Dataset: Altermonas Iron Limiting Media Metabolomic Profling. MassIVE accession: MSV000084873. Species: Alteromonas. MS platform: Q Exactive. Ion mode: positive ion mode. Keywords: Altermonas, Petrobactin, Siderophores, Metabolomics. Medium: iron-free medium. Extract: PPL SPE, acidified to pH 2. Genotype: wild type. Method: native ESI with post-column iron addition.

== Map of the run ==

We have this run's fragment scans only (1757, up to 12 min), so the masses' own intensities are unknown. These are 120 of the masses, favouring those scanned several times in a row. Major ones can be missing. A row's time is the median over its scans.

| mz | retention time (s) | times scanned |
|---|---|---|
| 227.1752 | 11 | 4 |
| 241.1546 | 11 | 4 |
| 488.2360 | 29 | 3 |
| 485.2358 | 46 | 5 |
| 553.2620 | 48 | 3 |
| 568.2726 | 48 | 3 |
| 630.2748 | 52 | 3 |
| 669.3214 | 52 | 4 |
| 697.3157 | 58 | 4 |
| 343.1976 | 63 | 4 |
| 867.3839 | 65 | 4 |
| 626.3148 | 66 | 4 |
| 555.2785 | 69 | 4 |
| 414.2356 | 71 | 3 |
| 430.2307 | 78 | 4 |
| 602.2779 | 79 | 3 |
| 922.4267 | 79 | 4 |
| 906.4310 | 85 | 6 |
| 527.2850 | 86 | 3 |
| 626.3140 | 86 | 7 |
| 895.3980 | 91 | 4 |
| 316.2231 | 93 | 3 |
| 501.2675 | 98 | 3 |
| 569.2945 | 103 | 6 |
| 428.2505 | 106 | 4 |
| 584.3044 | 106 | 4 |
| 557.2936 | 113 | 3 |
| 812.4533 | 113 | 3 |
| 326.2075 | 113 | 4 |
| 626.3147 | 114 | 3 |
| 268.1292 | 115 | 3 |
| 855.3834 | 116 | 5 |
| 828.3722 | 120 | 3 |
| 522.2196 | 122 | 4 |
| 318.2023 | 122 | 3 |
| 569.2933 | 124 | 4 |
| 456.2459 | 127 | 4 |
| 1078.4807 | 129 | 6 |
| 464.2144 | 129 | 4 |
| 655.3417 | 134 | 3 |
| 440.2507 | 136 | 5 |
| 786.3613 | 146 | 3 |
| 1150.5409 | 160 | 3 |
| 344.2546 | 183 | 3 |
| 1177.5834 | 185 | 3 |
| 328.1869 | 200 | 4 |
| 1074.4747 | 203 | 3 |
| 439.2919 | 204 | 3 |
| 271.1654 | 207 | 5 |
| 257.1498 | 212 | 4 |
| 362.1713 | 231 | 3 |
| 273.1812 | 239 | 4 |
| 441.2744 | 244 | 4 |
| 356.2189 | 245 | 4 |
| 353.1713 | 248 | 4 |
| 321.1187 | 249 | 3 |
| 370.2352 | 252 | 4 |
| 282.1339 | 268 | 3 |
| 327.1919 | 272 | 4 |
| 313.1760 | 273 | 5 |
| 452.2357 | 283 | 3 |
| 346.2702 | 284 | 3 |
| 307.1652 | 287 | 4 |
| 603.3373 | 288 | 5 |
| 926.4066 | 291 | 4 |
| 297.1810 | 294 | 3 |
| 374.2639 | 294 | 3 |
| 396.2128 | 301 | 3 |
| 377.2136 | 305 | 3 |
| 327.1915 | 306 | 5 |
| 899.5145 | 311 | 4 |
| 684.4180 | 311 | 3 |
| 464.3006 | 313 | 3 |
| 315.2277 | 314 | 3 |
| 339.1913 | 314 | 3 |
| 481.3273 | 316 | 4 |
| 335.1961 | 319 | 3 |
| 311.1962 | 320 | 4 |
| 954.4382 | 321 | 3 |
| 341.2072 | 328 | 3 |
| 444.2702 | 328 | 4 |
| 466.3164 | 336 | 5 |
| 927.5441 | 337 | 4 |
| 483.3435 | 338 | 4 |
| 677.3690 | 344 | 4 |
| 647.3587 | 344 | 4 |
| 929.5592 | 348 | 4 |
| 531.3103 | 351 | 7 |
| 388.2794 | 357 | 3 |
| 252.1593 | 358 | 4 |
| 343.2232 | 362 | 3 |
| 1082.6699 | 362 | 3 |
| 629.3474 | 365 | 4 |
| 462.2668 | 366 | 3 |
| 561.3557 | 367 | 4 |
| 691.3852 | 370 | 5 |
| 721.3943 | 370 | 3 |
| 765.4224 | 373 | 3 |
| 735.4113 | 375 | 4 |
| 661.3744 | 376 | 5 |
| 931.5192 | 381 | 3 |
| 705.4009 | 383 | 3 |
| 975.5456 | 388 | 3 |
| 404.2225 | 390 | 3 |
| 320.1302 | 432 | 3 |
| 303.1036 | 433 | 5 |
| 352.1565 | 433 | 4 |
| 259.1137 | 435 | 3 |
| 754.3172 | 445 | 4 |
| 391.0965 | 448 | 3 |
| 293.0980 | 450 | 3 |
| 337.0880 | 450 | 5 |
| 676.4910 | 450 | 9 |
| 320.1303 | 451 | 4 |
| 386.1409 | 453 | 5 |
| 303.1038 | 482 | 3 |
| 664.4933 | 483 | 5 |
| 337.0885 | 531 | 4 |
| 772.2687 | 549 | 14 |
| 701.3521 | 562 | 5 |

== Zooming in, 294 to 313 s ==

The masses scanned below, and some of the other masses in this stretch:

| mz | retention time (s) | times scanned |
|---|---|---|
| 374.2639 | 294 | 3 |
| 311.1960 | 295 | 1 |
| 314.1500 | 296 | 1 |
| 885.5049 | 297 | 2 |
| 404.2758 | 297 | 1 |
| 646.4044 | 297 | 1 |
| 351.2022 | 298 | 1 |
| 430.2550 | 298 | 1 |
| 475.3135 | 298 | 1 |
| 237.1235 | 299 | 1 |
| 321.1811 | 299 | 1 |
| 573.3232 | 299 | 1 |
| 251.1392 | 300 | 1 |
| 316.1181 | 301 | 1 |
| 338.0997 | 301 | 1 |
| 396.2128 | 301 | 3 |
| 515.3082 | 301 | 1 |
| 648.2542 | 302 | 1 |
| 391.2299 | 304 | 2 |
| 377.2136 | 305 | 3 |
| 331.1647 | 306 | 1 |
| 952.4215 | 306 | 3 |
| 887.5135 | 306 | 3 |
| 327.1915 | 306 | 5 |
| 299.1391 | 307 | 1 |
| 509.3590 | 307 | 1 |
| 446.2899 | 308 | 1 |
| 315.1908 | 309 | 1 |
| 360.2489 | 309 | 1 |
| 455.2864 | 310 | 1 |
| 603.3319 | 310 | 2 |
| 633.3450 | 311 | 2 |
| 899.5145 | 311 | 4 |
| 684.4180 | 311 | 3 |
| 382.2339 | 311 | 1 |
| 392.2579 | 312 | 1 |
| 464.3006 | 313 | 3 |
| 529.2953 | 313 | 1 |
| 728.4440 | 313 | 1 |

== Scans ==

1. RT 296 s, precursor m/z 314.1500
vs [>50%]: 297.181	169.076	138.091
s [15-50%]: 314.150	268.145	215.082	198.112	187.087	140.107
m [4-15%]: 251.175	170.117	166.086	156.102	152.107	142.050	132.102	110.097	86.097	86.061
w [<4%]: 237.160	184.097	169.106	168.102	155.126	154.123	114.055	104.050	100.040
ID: C17H20N3O3+; most likely C17H19N3O3 as [M+H]+. No structure assigned.
Peak assignments: 86.061: C4H8NO+; 86.097: C5H12N+; 110.097: C7H12N+; 132.102: C6H14NO2+; 138.091: C8H12NO+; 140.107: C8H14NO+; 142.050: C6H8NO3+; 152.107: C9H14NO+; 156.102: C8H14NO2+; 166.086: C9H12NO2+; 169.076: C11H9N2+; 170.117: C9H16NO2+; 187.087: C11H11N2O+; 198.112: C10H16NO3+; 215.082: C12H11N2O2+ loss of C5H9NO; 268.145: C16H18N3O+ loss of CH2O2; 314.150: C17H20N3O3+ (precursor)

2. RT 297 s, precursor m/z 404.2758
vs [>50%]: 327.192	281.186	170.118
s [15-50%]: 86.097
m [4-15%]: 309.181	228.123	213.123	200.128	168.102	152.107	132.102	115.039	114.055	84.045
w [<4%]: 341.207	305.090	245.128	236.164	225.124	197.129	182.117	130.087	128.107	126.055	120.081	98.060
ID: Low-mass fragments fit 132.102 C6H14NO2+, 115.039 C5H7O3+, 86.097 C5H12N+. Tentative formulas, best first: C19H38N3O6+ 0.21. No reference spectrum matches.

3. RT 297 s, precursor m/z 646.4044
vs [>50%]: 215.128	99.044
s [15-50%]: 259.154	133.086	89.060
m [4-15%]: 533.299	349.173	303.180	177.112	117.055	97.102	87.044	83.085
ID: C29H60NO14+; most likely C29H56O14 as [M+NH4]+. No structure assigned.
Ranked candidates for C29H56O14 [M+NH4]+: O=C(O)CCCCCCCC(=O)OCCOCCOCCOCCOCCOCCOCCOCCOCCOCCO (in silico) 0.16; not listed 0.84
Peak assignments: 83.085: C6H11+; 87.044: C4H7O2+; 89.060: C4H9O2+; 97.102: C7H13+; 99.044: C5H7O2+; 117.055: C5H9O3+; 133.086: C6H13O3+; 177.112: C8H17O4+; 215.128: C11H19O4+; 259.154: C13H23O5+; 303.180: C15H27O6+

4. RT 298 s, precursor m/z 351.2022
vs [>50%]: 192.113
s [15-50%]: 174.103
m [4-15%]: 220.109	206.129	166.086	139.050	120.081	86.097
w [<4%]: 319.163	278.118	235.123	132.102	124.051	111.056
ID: Tentative composition C17H27N4O4+.
Peak assignments: 86.097: C5H12N+; 120.081: C8H10N+; 139.050: C6H7N2O2+; 166.086: C9H12NO2+; 174.103: C10H12N3+; 192.113: C10H14N3O+; 206.129: C11H16N3O+

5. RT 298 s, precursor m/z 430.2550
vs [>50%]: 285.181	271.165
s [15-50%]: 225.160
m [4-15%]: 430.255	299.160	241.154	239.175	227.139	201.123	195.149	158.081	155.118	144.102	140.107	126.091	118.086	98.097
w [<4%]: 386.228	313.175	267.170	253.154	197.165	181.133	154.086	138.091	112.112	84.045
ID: C20H36N3O7+; most likely C20H35N3O7 as [M+H]+. No structure assigned.
Peak assignments: 98.097: C6H12N+; 118.086: C5H12NO2+; 126.091: C7H12NO+; 140.107: C8H14NO+; 144.102: C7H14NO2+; 155.118: C8H15N2O+; 158.081: C7H12NO3+; 195.149: C11H19N2O+; 201.123: C9H17N2O3+; 225.160: C12H21N2O2+; 227.139: C11H19N2O3+; 239.175: C13H23N2O2+; 241.154: C12H21N2O3+; 271.165: C13H23N2O4+; 285.181: C14H25N2O4+; 299.160: C14H23N2O5+; 430.255: C20H36N3O7+ (precursor)

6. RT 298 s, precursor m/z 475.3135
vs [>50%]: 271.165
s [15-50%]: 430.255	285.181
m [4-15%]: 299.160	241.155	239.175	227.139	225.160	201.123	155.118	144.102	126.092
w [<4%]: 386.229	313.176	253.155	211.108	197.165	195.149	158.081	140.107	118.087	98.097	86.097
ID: Mass differences fit C2H7N to 430.255. Low-mass fragments fit 144.102 C7H14NO2+, 126.092 C7H12NO+. Tentative formulas, best first: C22H43N4O7+ 0.12. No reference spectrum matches.

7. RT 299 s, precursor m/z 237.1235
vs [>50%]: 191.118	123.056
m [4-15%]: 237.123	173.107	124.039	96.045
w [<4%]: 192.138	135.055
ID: Ion formula C12H17N2O3+; adduct and structure open.
Peak assignments: 96.045: C5H6NO+; 123.056: C6H7N2O+; 124.039: C6H6NO2+; 173.107: C11H13N2+ loss of CH2O2 + H2O; 191.118: C11H15N2O+ loss of CH2O2; 237.123: C12H17N2O3+ (precursor)

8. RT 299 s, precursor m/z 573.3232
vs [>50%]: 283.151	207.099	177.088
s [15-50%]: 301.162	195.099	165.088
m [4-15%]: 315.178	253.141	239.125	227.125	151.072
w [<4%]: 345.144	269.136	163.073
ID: Tentative formulas, best first: C27H50NaO11+ 0.09. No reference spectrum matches.

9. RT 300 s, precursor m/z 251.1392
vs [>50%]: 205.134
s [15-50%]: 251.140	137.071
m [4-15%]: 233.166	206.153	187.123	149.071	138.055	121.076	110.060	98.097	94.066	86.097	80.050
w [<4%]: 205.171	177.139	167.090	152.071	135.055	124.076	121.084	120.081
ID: Tentative composition C13H19N2O3+.
Peak assignments: 80.050: C5H6N+; 86.097: C5H12N+; 94.066: C6H8N+; 98.097: C6H12N+; 110.060: C6H8NO+; 121.076: C7H9N2+; 137.071: C7H9N2O+; 138.055: C7H8NO2+; 149.071: C8H9N2O+; 187.123: C12H15N2+ loss of CH2O2 + H2O; 205.134: C12H17N2O+ loss of CH2O2; 251.140: C13H19N2O3+ (precursor)

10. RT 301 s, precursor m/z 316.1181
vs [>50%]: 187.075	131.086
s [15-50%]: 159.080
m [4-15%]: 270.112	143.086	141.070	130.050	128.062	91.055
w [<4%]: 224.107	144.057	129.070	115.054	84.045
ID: Ion formula C17H18NO5+; adduct and structure open. Class: Carboxylic acids and derivatives.
Peak assignments: 91.055: C7H7+; 128.062: C10H8+•; 130.050: C5H8NO3+; 131.086: C10H11+; 141.070: C11H9+; 143.086: C11H11+; 159.080: C11H11O+; 187.075: C12H11O2+; 270.112: C16H16NO3+ loss of CH2O2

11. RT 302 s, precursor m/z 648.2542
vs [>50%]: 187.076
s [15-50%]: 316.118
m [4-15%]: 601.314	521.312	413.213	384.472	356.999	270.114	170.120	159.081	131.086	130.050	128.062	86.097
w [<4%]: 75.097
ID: Low-mass fragments fit 131.086 C10H11+, 130.050 C5H8NO3+, 86.097 C5H12N+. Tentative formulas, best first: C30H44NNaO11P+ 0.13. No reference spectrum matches.

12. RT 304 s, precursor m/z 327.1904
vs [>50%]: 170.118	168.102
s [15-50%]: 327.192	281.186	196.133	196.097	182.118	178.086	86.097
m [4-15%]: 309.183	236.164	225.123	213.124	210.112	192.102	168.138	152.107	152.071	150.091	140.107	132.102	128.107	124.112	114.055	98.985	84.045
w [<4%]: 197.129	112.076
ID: C16H27N2O5+; most likely C16H26N2O5 as [M+H]+. No structure assigned.
Peak assignments: 84.045: C4H6NO+; 86.097: C5H12N+; 114.055: C5H8NO2+; 124.112: C8H14N+; 128.107: C7H14NO+; 132.102: C6H14NO2+; 140.107: C8H14NO+; 150.091: C9H12NO+; 152.071: C8H10NO2+; 152.107: C9H14NO+; 168.102: C9H14NO2+; 168.138: C10H18NO+; 170.118: C9H16NO2+; 178.086: C10H12NO2+; 182.118: C10H16NO2+; 192.102: C11H14NO2+; 196.097: C10H14NO3+; 196.133: C11H18NO2+; 210.112: C11H16NO3+; 213.124: C10H17N2O3+; 225.123: C11H17N2O3+; 236.164: C14H22NO2+ loss of C2H5NO3; 281.186: C15H25N2O3+ loss of CH2O2; 309.183: C16H25N2O4+ loss of H2O; 327.192: C16H27N2O5+ (precursor)

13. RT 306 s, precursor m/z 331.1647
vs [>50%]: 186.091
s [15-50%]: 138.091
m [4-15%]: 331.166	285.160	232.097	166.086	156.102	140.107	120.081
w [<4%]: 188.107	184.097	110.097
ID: Ion formula C18H23N2O4+; adduct and structure open.
Peak assignments: 120.081: C8H10N+; 138.091: C8H12NO+; 140.107: C8H14NO+; 156.102: C8H14NO2+; 166.086: C9H12NO2+; 186.091: C12H12NO+; 232.097: C13H14NO3+ loss of C5H9NO; 285.160: C17H21N2O2+ loss of CH2O2; 331.166: C18H23N2O4+ (precursor)

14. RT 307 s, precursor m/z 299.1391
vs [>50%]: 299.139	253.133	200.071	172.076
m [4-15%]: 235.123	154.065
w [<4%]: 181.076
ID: C17H19N2O3+; most likely C17H18N2O3 as [M+H]+. No structure assigned. Class: Carboxylic acids and derivatives.
Ranked candidates for C17H18N2O3 [M+H]+: CC(C)C(NC(=O)c1cccc(-c2ccccc2)n1)C(=O)O (in silico) 0.13; not listed 0.87
Peak assignments: 154.065: C11H8N+; 172.076: C11H10NO+; 200.071: C12H10NO2+ loss of C5H9NO; 235.123: C16H15N2+ loss of CH2O2 + H2O; 253.133: C16H17N2O+ loss of CH2O2; 299.139: C17H19N2O3+ (precursor)

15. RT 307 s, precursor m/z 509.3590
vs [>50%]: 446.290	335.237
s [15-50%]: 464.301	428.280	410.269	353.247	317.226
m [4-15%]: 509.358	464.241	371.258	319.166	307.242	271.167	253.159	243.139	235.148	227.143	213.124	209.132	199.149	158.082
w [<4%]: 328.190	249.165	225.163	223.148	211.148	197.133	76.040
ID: C28H49N2O6+; most likely C28H45NO6 as [M+NH4]+. No structure assigned.
Ranked candidates for C28H45NO6 [M+NH4]+: CC(CCC(=O)NCCCC(=O)O)C1CCC2C3C(O)CC4CC(O)CCC4(C)C3CC(=O)C12C (in silico) 0.19; not listed 0.81
Peak assignments: 158.082: C7H12NO3+; 199.149: C15H19+; 209.132: C16H17+; 213.124: C10H17N2O3+; 227.143: C16H19O+; 235.148: C18H19+; 243.139: C16H19O2+; 253.159: C18H21O+; 271.167: C13H23N2O4+; 410.269: C26H36NO3+; 428.280: C26H38NO4+; 446.290: C26H40NO5+; 464.301: C26H42NO6+ loss of C2H7N; 509.358: C28H49N2O6+ (precursor)

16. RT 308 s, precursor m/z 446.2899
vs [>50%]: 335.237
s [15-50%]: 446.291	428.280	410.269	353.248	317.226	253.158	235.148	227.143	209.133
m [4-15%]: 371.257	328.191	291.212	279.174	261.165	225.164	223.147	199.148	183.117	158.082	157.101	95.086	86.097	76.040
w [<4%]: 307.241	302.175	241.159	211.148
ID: Level 3: related to the [M+H-H2O]+ ion of glycocholic acid, CC(CCC(=O)NCC(=O)O)C1CCC2C3C(O)CC4CC(O)CCC4(C)C3CC(O)C12C, with -H2 (-2.0157 Da). Ion formula C26H40NO5+. The formula is firmer than the structure.
Peak assignments: 76.040: C2H6NO2+; 95.086: C7H11+; 157.101: C12H13+; 158.082: C7H12NO3+; 183.117: C14H15+; 199.148: C15H19+; 209.133: C16H17+; 211.148: C16H19+; 223.147: C17H19+; 225.164: C17H21+; 227.143: C16H19O+; 235.148: C18H19+; 253.158: C18H21O+; 307.241: C23H31+; 317.226: C24H29+; 335.237: C24H31O+; 353.248: C24H33O2+ loss of C2H7NO3; 410.269: C26H36NO3+ loss of 2 H2O; 428.280: C26H38NO4+ loss of H2O; 446.291: C26H40NO5+ (precursor)

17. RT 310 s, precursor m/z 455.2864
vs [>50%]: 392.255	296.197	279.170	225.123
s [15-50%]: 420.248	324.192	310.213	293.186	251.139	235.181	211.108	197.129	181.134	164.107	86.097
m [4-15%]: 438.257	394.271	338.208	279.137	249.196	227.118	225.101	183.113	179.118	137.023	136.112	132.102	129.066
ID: Ion formula C22H39N4O6+; adduct and structure open.
Peak assignments: 86.097: C5H12N+; 129.066: C5H9N2O2+; 132.102: C6H14NO2+; 136.112: C9H14N+; 137.023: C7H5O3+; 164.107: C10H14NO+; 179.118: C10H15N2O+; 181.134: C10H17N2O+; 183.113: C9H15N2O2+; 197.129: C10H17N2O2+; 211.108: C10H15N2O3+; 225.123: C11H17N2O3+; 227.118: C14H15N2O+; 235.181: C14H23N2O+; 249.196: C15H25N2O+; 251.139: C13H19N2O3+; 279.137: C19H19O2+; 279.170: C15H23N2O3+; 293.186: C16H25N2O3+; 296.197: C15H26N3O3+; 310.213: C16H28N3O3+; 324.192: C16H26N3O4+; 338.208: C17H28N3O4+; 392.255: C21H34N3O4+ loss of CH5NO2; 394.271: C21H36N3O4+ loss of CH3NO2; 420.248: C22H34N3O5+ loss of H2O + NH3

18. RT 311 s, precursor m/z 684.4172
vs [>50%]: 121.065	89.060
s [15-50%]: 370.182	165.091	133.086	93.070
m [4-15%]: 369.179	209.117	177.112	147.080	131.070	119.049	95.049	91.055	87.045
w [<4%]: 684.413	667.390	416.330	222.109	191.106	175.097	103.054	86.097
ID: Tentatively OCCOCCOCCOCCOCCOCCOCCOCCOCCOCCOCCOCCOCCOc1ccccc1 (C32H58O14, [M+NH4]+). Class: Phenol ethers.
Ranked candidates for C32H58O14 [M+NH4]+: OCCOCCOCCOCCOCCOCCOCCOCCOCCOCCOCCOCCOCCOc1ccccc1 0.60; not listed 0.40
Peak assignments: 87.045: C4H7O2+; 89.060: C4H9O2+; 91.055: C7H7+; 93.070: C7H9+; 95.049: C6H7O+; 119.049: C8H7O+; 121.065: C8H9O+; 131.070: C6H11O3+; 133.086: C6H13O3+; 147.080: C10H11O+; 165.091: C10H13O2+; 177.112: C8H17O4+; 209.117: C12H17O3+; 369.179: C18H27NO7+•; 370.182: C25H24NO2+; 684.413: C32H62NO14+ (precursor)

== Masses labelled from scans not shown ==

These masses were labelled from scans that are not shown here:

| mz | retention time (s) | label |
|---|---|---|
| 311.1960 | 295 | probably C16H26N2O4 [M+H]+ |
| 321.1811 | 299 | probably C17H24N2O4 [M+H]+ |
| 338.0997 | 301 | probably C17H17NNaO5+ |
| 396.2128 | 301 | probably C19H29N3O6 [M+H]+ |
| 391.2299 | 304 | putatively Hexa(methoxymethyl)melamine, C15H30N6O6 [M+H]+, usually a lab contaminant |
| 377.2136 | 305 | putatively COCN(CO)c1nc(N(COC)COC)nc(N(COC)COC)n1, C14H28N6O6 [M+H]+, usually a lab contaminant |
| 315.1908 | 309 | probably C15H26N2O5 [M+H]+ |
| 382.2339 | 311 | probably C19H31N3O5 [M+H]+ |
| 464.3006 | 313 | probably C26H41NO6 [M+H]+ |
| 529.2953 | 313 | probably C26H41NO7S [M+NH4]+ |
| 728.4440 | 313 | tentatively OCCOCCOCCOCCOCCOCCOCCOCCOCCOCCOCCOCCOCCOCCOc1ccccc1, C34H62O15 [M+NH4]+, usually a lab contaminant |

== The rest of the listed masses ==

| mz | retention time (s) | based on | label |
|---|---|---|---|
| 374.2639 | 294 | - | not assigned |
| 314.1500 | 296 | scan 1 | probably C17H19N3O3 [M+H]+ |
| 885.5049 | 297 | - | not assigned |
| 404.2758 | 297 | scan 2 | not assigned |
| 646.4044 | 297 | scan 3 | probably C29H56O14 [M+NH4]+ |
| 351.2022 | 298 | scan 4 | tentatively C17H27N4O4+ |
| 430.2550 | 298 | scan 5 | probably C20H35N3O7 [M+H]+ |
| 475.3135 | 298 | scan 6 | not assigned |
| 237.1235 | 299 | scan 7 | C12H17N2O3+ |
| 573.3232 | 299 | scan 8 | not assigned |
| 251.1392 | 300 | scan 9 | tentatively C13H19N2O3+ |
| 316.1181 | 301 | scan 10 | C17H18NO5+ |
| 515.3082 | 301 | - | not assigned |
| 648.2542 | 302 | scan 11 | not assigned |
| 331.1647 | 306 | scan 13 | C18H23N2O4+ |
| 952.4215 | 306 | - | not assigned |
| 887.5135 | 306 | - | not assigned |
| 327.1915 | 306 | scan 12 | probably C16H26N2O5 [M+H]+ |
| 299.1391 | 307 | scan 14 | probably C17H18N2O3 [M+H]+ |
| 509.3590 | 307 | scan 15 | probably C28H45NO6 [M+NH4]+ |
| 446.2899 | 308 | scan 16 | C26H40NO5+ |
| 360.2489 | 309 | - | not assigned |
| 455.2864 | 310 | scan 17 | C22H39N4O6+ |
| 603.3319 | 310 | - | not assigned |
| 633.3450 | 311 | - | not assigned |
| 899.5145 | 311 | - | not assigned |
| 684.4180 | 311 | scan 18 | tentatively OCCOCCOCCOCCOCCOCCOCCOCCOCCOCCOCCOCCOCCOc1ccccc1, C32H58O14 [M+NH4]+, usually a lab contaminant |
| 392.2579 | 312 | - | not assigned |